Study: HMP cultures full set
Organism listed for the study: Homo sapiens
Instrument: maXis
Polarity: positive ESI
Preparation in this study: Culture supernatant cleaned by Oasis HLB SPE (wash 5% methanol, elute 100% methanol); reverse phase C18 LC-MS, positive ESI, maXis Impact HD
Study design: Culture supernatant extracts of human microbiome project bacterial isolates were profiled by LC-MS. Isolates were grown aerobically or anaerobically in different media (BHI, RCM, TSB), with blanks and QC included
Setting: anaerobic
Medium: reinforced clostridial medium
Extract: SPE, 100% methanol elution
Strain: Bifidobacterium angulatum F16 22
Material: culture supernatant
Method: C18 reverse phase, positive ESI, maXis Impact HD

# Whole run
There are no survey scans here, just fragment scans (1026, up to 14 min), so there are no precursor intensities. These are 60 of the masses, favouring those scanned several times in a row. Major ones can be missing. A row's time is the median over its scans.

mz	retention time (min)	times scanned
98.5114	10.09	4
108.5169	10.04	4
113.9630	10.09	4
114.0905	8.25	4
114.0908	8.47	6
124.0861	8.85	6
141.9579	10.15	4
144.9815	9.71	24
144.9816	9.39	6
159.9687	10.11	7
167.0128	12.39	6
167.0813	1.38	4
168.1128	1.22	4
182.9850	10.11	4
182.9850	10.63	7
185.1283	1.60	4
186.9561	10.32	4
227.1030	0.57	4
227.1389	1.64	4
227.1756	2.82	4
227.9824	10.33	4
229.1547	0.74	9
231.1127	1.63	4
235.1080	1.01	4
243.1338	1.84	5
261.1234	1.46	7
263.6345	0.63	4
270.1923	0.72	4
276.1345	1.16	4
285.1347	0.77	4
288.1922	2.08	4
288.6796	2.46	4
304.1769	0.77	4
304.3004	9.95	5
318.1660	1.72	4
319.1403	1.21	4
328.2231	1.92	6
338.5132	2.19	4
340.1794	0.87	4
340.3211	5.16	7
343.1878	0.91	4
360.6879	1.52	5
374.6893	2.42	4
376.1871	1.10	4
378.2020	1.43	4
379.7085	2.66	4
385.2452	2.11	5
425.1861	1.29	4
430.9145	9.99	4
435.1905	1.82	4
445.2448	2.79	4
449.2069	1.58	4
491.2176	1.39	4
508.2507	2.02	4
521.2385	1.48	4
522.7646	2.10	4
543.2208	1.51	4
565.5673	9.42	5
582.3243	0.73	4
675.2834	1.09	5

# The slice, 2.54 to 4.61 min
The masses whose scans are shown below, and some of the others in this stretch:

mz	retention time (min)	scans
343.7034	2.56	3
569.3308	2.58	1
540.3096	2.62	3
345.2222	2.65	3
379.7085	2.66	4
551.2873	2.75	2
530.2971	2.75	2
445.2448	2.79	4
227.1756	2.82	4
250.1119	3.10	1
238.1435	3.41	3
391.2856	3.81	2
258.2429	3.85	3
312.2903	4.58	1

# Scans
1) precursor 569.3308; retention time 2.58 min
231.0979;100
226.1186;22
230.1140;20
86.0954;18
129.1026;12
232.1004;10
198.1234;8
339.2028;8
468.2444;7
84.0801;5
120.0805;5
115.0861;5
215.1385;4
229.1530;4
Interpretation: Low-mass fragments fit 129.1026 C6H13N2O+, 86.0954 C5H12N+, 84.0801 C5H10N+. Possible markers: 86.0954 (leucine or isoleucine immonium).

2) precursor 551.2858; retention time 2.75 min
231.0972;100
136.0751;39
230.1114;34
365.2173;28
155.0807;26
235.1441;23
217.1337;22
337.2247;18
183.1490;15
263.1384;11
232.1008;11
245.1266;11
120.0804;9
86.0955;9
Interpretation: Low-mass fragments fit 120.0804 C8H10N+, 86.0955 C5H12N+.

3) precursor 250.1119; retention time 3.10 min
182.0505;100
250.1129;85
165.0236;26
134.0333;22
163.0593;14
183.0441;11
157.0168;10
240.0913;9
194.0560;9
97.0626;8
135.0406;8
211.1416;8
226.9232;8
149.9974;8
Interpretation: Ion formula probably C11H16N5S+.

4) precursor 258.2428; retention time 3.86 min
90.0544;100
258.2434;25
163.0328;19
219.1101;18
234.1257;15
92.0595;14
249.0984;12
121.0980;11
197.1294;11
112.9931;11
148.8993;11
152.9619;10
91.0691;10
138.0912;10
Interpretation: Composition C15H32NO2+; not identified further.

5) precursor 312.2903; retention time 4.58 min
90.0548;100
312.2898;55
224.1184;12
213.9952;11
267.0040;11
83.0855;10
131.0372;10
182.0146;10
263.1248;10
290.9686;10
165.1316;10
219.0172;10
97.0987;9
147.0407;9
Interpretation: Fragments: 90.0548 C3H8NO2+, 83.0855 C6H11+. Ion formula probably C19H38NO2+.

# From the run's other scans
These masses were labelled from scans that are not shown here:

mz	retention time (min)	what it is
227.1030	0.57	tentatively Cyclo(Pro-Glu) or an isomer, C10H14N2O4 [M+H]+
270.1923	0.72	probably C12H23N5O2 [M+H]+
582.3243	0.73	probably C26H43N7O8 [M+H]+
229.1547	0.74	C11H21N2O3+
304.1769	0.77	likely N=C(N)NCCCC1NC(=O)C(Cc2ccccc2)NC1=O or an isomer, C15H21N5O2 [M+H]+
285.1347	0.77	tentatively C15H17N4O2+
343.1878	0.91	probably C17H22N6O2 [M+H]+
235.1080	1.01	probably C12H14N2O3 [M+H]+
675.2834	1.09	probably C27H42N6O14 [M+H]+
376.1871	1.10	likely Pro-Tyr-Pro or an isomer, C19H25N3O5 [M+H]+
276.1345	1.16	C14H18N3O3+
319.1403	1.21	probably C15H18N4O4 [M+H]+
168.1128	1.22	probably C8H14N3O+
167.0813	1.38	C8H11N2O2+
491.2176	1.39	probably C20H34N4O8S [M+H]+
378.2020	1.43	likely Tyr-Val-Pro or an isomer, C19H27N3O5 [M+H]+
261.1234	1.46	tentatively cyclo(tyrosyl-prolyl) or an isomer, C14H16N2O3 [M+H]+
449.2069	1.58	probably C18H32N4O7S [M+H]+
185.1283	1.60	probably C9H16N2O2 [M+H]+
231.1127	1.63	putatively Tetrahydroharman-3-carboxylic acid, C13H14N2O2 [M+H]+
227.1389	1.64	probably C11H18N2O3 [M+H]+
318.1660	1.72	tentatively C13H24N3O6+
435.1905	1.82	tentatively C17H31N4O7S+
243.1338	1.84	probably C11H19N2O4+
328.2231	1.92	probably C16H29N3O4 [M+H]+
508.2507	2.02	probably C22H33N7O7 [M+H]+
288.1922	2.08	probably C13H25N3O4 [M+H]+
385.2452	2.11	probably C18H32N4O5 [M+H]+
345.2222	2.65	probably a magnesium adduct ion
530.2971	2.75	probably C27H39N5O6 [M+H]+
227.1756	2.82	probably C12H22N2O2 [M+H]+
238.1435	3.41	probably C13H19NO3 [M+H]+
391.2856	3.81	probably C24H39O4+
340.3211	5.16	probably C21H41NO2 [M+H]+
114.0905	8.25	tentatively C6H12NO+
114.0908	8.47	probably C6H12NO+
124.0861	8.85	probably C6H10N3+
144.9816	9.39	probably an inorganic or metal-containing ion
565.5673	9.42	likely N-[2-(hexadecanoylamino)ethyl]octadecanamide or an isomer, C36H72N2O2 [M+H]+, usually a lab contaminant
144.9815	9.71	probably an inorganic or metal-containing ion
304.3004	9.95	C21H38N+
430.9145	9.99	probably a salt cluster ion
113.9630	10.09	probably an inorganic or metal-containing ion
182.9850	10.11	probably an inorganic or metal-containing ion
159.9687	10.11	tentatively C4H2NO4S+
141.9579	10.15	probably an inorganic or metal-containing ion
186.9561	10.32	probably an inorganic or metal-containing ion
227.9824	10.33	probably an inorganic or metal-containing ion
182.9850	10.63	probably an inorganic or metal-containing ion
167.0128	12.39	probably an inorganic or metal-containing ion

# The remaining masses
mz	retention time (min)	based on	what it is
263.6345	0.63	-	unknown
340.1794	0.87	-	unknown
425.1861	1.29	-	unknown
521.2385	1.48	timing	probably [2M+H]+ of the molecule that gives 261.1234 (tentatively cyclo(tyrosyl-prolyl) or an isomer)
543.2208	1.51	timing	probably [2M+Na]+ of the molecule that gives 261.1234 (tentatively cyclo(tyrosyl-prolyl) or an isomer)
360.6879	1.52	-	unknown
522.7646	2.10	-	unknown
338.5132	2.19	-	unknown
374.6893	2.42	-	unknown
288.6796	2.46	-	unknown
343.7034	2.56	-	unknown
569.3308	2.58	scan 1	unknown
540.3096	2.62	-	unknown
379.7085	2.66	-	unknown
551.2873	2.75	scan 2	unknown
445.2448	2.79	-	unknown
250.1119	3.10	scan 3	tentatively C11H16N5S+
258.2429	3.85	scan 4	probably C15H32NO2+
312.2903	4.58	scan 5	tentatively C19H38NO2+
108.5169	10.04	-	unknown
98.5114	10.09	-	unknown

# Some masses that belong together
- At 1.46 min, 3 masses probably come from one molecule, tentatively cyclo(tyrosyl-prolyl) or an isomer (C14H16N2O3): 261.1234 [M+H]+, 521.2385 [2M+H]+ and 543.2208 [2M+Na]+.